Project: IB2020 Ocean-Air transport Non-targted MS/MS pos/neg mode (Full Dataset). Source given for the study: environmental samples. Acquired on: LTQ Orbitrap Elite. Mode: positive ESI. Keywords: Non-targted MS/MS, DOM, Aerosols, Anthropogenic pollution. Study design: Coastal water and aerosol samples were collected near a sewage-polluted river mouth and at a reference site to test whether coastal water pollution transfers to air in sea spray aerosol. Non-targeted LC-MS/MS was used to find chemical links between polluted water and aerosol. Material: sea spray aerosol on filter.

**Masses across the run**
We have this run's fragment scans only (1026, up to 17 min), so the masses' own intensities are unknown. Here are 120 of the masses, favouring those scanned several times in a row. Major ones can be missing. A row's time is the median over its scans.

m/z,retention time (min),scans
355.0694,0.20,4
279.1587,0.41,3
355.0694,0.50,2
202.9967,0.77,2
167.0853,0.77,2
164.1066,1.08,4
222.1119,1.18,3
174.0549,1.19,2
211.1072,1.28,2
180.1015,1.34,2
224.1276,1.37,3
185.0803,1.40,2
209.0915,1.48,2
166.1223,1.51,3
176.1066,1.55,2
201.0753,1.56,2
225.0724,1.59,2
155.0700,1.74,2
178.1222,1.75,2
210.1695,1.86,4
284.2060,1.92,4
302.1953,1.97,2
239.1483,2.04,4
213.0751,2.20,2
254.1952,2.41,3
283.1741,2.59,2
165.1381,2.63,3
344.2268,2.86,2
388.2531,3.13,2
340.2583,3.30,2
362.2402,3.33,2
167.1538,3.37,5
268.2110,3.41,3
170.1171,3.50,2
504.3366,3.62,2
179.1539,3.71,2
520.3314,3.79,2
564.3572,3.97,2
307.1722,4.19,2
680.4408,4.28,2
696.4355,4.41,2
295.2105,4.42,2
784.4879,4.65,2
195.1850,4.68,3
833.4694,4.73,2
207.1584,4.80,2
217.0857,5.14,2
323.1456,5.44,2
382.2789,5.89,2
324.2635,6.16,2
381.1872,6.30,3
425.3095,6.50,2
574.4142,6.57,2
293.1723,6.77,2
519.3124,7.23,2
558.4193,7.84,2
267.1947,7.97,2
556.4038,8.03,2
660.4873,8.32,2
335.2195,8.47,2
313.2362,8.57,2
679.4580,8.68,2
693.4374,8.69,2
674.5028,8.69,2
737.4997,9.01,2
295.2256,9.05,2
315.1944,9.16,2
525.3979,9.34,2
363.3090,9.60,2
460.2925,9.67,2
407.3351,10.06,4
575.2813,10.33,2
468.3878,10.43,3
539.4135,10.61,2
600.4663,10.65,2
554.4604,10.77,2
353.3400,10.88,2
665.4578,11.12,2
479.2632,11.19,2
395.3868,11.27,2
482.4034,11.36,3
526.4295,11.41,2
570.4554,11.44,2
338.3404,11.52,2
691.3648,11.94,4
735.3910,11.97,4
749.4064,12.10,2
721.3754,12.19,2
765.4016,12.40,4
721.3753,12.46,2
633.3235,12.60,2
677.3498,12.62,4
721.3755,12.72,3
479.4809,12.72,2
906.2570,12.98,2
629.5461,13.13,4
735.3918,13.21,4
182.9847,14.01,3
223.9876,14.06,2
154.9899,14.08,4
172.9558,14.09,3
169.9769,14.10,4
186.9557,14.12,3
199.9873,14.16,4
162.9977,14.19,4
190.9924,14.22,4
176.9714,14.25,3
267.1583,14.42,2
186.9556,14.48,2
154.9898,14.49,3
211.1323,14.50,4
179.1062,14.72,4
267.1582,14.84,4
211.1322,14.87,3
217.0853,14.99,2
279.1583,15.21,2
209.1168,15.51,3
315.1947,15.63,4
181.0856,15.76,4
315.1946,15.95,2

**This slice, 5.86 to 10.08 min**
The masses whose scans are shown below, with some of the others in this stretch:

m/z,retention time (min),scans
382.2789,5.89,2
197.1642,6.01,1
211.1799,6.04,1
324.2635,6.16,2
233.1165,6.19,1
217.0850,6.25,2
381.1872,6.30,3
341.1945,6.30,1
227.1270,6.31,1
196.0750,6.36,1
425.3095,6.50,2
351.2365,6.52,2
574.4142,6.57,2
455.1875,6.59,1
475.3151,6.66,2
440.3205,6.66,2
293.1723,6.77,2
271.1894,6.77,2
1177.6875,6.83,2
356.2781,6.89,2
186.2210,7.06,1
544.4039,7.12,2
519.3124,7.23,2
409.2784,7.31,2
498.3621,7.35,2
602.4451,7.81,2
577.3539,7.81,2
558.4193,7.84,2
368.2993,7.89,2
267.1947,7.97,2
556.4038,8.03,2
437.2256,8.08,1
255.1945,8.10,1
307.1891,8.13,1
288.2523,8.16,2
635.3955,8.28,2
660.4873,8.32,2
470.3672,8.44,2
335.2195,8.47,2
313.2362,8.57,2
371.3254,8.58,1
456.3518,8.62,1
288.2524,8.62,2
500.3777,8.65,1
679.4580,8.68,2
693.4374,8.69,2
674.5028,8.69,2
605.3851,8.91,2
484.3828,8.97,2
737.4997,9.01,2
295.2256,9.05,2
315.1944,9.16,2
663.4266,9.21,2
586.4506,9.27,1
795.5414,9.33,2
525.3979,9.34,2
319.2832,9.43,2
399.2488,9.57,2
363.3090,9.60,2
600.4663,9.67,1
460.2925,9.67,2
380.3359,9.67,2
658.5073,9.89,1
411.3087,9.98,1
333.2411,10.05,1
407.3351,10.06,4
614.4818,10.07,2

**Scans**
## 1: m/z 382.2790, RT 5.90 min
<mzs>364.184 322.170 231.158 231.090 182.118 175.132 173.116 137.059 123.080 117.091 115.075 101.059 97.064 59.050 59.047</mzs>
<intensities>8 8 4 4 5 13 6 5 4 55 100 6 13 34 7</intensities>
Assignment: Likely formula C18H36O7 ([M+NH4]+, ion C18H40NO7+). (p = 0.93). Likely class: Organooxygen compounds.
Possible structures for C18H36O7 [M+NH4]+ (probability): CC(O)COC(C)COC(C)COC(C)COC(C)COCC1CO1 (in silico), p=7%; CC(O)COC(C)COCC(C)OCC(C)OCC1COC(C)(C)O1, p=4%; CC(=O)COCC(C)OCC(C)OCC(C)OCC(C)OCC(C)O (in silico), p=3%; something else, p=86%
Assigned peaks: m/z 175.132 C9H19O3+; m/z 173.116 C9H17O3+; m/z 137.059 C8H9O2+; m/z 123.080 C8H11O+; m/z 117.091 C6H13O2+; m/z 115.075 C6H11O2+; m/z 101.059 C5H9O2+; m/z 97.064 C6H9O+; m/z 59.050 C3H7O+

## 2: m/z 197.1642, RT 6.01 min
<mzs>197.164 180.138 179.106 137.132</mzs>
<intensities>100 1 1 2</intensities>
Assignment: The ion is C11H21N2O+. (p = 0.99).
Assigned peaks: m/z 197.164 precursor; m/z 180.138 C11H18NO+ loss of NH3; m/z 137.132 C10H17+ loss of CH4N2O

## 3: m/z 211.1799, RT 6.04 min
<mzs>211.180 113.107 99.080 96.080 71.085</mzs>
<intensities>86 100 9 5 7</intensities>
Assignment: The ion is C12H23N2O+. (p = 1.00).
Assigned peaks: m/z 211.180 precursor; m/z 113.107 C6H13N2+ loss of C6H10O; m/z 99.080 C6H11O+; m/z 96.080 C6H10N+; m/z 71.085 C5H11+

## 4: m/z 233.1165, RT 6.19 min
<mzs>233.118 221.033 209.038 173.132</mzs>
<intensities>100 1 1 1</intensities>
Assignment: The ion is C14H17O3+. A better scan would help confirm this.

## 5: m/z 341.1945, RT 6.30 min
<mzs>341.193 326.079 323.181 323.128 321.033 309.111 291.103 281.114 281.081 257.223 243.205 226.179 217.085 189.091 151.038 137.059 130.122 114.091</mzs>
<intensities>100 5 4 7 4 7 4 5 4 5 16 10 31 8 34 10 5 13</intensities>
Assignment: Ion formula probably C18H29O6+. Another ion of the same compound would help confirm this.

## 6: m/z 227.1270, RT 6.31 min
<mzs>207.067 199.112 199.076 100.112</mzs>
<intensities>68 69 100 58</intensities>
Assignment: The ion is C12H19O4+. A better scan would help confirm this.

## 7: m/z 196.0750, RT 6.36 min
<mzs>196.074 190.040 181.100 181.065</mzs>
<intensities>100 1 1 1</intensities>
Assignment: Ion formula probably C13H10NO+.

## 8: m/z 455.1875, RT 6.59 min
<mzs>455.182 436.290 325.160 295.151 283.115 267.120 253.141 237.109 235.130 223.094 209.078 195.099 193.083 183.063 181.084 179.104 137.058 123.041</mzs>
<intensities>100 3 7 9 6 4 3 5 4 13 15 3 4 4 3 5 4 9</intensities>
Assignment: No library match. No formula scored well.

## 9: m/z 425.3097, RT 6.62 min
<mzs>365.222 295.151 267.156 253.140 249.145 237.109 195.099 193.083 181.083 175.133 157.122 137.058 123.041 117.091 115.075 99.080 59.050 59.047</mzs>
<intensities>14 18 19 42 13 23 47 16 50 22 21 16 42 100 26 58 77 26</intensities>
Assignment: Likely PPG (7), CC(O)COC(C)COC(C)COC(C)COC(C)COC(C)COC(C)CO (C21H44O8, [M+H]+).

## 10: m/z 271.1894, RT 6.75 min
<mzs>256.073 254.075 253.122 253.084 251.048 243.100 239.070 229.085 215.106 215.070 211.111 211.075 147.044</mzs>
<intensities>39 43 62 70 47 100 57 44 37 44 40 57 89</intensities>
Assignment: The ion is C15H27O4+. A better scan would help confirm this.

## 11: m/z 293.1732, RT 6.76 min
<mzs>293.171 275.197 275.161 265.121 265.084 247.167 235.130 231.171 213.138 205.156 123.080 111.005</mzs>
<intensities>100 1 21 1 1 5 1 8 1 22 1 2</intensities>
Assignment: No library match. No formula scored well. Mass differences fit CH2O2 to 247.167. By mass alone: 123.080 C8H11O+.

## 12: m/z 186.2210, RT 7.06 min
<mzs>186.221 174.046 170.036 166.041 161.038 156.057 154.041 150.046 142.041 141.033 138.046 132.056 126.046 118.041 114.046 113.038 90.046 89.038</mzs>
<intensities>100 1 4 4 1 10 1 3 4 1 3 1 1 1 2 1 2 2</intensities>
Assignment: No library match. No formula scored well.

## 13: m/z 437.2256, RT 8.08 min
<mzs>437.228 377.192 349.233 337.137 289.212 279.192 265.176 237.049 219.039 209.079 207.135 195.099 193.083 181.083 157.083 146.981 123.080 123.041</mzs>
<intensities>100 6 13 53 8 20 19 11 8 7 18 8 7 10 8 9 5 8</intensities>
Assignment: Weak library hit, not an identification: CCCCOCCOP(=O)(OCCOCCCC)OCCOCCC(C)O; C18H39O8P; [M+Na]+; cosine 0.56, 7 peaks. No formula scored well. By mass alone: 123.080 C8H11O+.

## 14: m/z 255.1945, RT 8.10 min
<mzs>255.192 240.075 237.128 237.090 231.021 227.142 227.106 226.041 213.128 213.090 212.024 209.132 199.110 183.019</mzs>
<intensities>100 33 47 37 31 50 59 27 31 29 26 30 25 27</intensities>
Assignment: The ion is C15H27O3+. A better scan would help confirm this.

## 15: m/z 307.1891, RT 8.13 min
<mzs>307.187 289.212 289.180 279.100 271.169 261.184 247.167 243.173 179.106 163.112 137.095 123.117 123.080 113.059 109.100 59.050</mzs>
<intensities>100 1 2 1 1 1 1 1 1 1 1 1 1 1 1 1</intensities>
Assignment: The ion is C18H27O4+. (p = 0.94).
Assigned peaks: m/z 307.187 precursor; m/z 261.184 C17H25O2+ loss of CH2O2; m/z 243.173 C17H23O+ loss of CH2O2 + H2O; m/z 179.106 C11H15O2+; m/z 137.095 C9H13O+; m/z 123.117 C9H15+; m/z 123.080 C8H11O+; m/z 113.059 C6H9O2+; m/z 109.100 C8H13+; m/z 59.050 C3H7O+

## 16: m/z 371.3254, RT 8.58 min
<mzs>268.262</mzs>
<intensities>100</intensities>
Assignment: The ion is C21H43N2O3+. (p = 0.98).
Assigned peaks: m/z 268.262 C17H34NO+

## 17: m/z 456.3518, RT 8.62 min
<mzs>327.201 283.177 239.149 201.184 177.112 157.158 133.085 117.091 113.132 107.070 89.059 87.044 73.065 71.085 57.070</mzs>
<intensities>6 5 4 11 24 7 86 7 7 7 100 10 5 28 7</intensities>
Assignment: Likely formula C22H46O8 ([M+NH4]+, ion C22H50NO8+). (p = 0.98). Likely class: Organooxygen compounds.
Possible structures for C22H46O8 [M+NH4]+ (probability): CCCCCCCCOCCOCCOCCOCCOCCOCCOCCO, p=47%; CCCCC(CC)COCCOCCOCCOCCOCCOCCOCCO, p=9%; something else, p=44%
Assigned peaks: m/z 239.149 C10H23O6+; m/z 201.184 C12H25O2+; m/z 177.112 C8H17O4+; m/z 157.158 C10H21O+; m/z 133.085 C6H13O3+; m/z 117.091 C6H13O2+; m/z 113.132 C8H17+; m/z 107.070 C4H11O3+; m/z 89.059 C4H9O2+; m/z 87.044 C4H7O2+; m/z 73.065 C4H9O+; m/z 71.085 C5H11+; m/z 57.070 C4H9+

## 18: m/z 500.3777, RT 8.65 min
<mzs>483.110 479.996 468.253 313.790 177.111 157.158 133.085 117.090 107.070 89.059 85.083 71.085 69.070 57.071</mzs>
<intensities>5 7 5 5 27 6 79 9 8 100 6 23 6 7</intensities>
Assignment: Likely formula C24H50O9 ([M+NH4]+, ion C24H54NO9+). (p = 0.95).
Assigned peaks: m/z 177.111 C8H17O4+; m/z 157.158 C10H21O+; m/z 133.085 C6H13O3+; m/z 117.090 C6H13O2+; m/z 107.070 C4H11O3+; m/z 89.059 C4H9O2+; m/z 71.085 C5H11+; m/z 69.070 C5H9+; m/z 57.071 C4H9+

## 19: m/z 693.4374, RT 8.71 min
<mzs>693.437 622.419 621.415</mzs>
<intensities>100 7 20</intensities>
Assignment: Likely formula C33H66O13 ([M+Na]+, ion C33H66NaO13+). Another ion of the same compound would help confirm this. (p = 0.91).
Assigned peaks: m/z 693.437 precursor; m/z 621.415 C30H62NaO11+ loss of C3H4O2

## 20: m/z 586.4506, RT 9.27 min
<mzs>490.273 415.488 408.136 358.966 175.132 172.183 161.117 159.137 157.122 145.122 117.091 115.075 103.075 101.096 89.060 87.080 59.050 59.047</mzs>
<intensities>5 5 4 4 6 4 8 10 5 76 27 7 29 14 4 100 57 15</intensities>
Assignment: Likely formula C29H60O10 ([M+NH4]+, ion C29H64NO10+). (p = 0.91). Likely class: Organooxygen compounds.
Possible structures for C29H60O10 [M+NH4]+ (probability): CCOCC(C)OCC(C)OCC(C)OCC(C)OCC(C)OCC(C)OCC(C)OCC(C)OCC(C)O, p=8%; CCOC(C)COC(C)COC(C)COC(C)COC(C)COC(C)COC(C)COC(C)COC(C)CO, p=6%; something else, p=86%
Assigned peaks: m/z 175.132 C9H19O3+; m/z 161.117 C8H17O3+; m/z 159.137 C9H19O2+; m/z 157.122 C9H17O2+; m/z 145.122 C8H17O2+; m/z 117.091 C6H13O2+; m/z 115.075 C6H11O2+; m/z 103.075 C5H11O2+; m/z 101.096 C6H13O+; m/z 89.060 C4H9O2+; m/z 87.080 C5H11O+; m/z 59.050 C3H7O+

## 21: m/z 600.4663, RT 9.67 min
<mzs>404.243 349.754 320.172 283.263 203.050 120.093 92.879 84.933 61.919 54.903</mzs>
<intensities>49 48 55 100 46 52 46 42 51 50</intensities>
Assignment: The ion is C30H66NO10+. A better scan would help confirm this.

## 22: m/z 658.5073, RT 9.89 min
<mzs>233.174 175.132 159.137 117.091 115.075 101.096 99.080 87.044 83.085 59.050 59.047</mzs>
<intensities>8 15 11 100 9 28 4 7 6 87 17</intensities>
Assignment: Likely formula C33H68O11 ([M+NH4]+, ion C33H72NO11+). (p = 0.96).
Possible structures for C33H68O11 [M+NH4]+ (probability): CCCOC(C)COC(C)COC(C)COC(C)COC(C)COC(C)COC(C)COC(C)COC(C)COC(C)CO, p=27%; CC(O)COC(C)COC(C)COC(C)COC(C)COC(C)COC(C)COC(C)COC(C)COC(C)COC(C)C (in silico), p=13%; something else, p=60%
Assigned peaks: m/z 233.174 C12H25O4+; m/z 175.132 C9H19O3+; m/z 159.137 C9H19O2+; m/z 117.091 C6H13O2+; m/z 115.075 C6H11O2+; m/z 101.096 C6H13O+; m/z 99.080 C6H11O+; m/z 87.044 C4H7O2+; m/z 83.085 C6H11+; m/z 59.050 C3H7O+

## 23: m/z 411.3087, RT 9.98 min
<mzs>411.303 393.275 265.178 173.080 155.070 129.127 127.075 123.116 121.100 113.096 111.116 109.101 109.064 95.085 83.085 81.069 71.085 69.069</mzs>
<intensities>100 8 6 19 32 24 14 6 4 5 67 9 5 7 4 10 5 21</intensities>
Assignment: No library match. Candidate ion formulas, none certain: C24H43O5+, score 0.84. If right, neutral C24H42O5, [M+H]+. If C24H43O5+: fragments: 265.178 C16H25O3+, 173.080 C8H13O4+, 155.070 C8H11O3+, 129.127 C8H17O+, 127.075 C7H11O2+, 123.116 C9H15+, 121.100 C9H13+, 113.096 C7H13O+, 111.116 C8H15+, 109.101 C8H13+, 109.064 C7H9O+, 95.085 C7H11+, 83.085 C6H11+, 81.069 C6H9+, 71.085 C5H11+, 69.069 C5H9+.

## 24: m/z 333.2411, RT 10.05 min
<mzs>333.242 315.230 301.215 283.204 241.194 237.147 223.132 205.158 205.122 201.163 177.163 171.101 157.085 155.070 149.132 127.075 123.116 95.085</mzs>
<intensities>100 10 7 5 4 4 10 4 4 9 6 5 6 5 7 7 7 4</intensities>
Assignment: The ion is C21H33O3+. (p = 1.00).
Assigned peaks: m/z 333.242 precursor; m/z 315.230 C21H31O2+ loss of H2O; m/z 301.215 C20H29O2+ loss of CH4O; m/z 283.204 C20H27O+; m/z 241.194 C18H25+ loss of C3H8O3; m/z 237.147 C14H21O3+ loss of C7H12; m/z 223.132 C13H19O3+; m/z 205.158 C14H21O+; m/z 205.122 C13H17O2+; m/z 201.163 C15H21+; m/z 177.163 C13H21+; m/z 171.101 C9H15O3+; m/z 157.085 C8H13O3+; m/z 155.070 C8H11O3+; m/z 149.132 C11H17+; m/z 127.075 C7H11O2+; m/z 123.116 C9H15+; m/z 95.085 C7H11+

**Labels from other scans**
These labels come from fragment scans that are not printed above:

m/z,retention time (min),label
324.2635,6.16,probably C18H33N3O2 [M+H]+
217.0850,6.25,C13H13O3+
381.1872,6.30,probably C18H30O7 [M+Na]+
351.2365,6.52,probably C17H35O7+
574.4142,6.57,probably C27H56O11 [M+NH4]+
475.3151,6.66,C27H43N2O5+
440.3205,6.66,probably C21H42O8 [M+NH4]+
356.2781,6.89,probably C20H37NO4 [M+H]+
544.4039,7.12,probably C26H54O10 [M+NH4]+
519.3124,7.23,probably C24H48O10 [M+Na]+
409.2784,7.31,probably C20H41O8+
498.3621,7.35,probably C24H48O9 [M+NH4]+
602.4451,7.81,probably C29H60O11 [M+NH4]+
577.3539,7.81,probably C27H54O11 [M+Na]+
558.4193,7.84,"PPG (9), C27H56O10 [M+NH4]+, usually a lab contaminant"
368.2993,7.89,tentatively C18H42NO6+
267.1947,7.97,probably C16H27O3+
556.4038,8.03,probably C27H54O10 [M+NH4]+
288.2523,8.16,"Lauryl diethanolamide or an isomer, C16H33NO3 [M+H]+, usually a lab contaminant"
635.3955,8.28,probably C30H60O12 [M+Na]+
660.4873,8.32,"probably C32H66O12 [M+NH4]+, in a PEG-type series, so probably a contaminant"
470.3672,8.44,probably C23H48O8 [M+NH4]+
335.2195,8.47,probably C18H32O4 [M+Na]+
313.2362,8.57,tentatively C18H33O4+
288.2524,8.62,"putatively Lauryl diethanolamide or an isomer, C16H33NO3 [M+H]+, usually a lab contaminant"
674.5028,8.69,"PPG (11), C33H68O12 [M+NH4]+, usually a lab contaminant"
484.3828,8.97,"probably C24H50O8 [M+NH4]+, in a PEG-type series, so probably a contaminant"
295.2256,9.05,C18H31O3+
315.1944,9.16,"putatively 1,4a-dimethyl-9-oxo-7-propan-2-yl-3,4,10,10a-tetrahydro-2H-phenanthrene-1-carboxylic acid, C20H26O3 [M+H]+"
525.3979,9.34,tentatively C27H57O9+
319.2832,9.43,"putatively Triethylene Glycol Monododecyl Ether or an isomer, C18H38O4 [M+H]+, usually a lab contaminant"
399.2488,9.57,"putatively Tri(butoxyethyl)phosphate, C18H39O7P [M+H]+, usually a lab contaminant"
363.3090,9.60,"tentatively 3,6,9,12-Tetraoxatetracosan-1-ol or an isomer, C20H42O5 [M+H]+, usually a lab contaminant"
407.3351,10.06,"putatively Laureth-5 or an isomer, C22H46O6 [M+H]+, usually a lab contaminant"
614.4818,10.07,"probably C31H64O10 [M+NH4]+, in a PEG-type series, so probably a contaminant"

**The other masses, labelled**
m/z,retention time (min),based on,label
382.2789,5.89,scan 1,probably C18H36O7 [M+NH4]+
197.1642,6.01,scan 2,C11H21N2O+
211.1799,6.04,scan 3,C12H23N2O+
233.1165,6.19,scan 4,probably C14H17O3+
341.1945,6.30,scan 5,tentatively C18H29O6+
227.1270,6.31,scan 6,probably C12H19O4+
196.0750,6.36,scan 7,tentatively C13H10NO+
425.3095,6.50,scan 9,"likely PPG (7), C21H44O8 [M+H]+, usually a lab contaminant"
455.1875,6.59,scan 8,unknown
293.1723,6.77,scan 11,unknown
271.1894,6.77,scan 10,probably C15H27O4+
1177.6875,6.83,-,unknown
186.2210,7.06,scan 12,unknown
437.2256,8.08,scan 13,unknown
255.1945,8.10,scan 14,probably C15H27O3+
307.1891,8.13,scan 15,C18H27O4+
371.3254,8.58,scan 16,C21H43N2O3+
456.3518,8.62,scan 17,probably C22H46O8 [M+NH4]+
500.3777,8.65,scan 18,probably C24H50O9 [M+NH4]+
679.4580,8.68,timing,"probably [M+Na]+ of the molecule that gives 674.5028 (PPG (11)), usually a lab contaminant"
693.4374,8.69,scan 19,probably C33H66O13 [M+Na]+
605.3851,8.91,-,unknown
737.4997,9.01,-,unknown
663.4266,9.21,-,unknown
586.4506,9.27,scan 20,probably C29H60O10 [M+NH4]+
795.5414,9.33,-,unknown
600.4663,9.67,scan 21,"probably C30H66NO10+, in a PEG-type series, so probably a contaminant"
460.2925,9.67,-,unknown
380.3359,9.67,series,"likely an ethoxylated polymer, one of a series with steps of C2H4O"
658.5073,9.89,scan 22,"probably C33H68O11 [M+NH4]+, in a PEG-type series, so probably a contaminant"
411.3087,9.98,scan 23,unknown
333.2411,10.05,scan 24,C21H33O3+

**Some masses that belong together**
- At 8.69 min, 2 masses probably come from one molecule, PPG (11) (C33H68O12), usually a lab contaminant: 674.5028 [M+NH4]+ and 679.4580 [M+Na]+.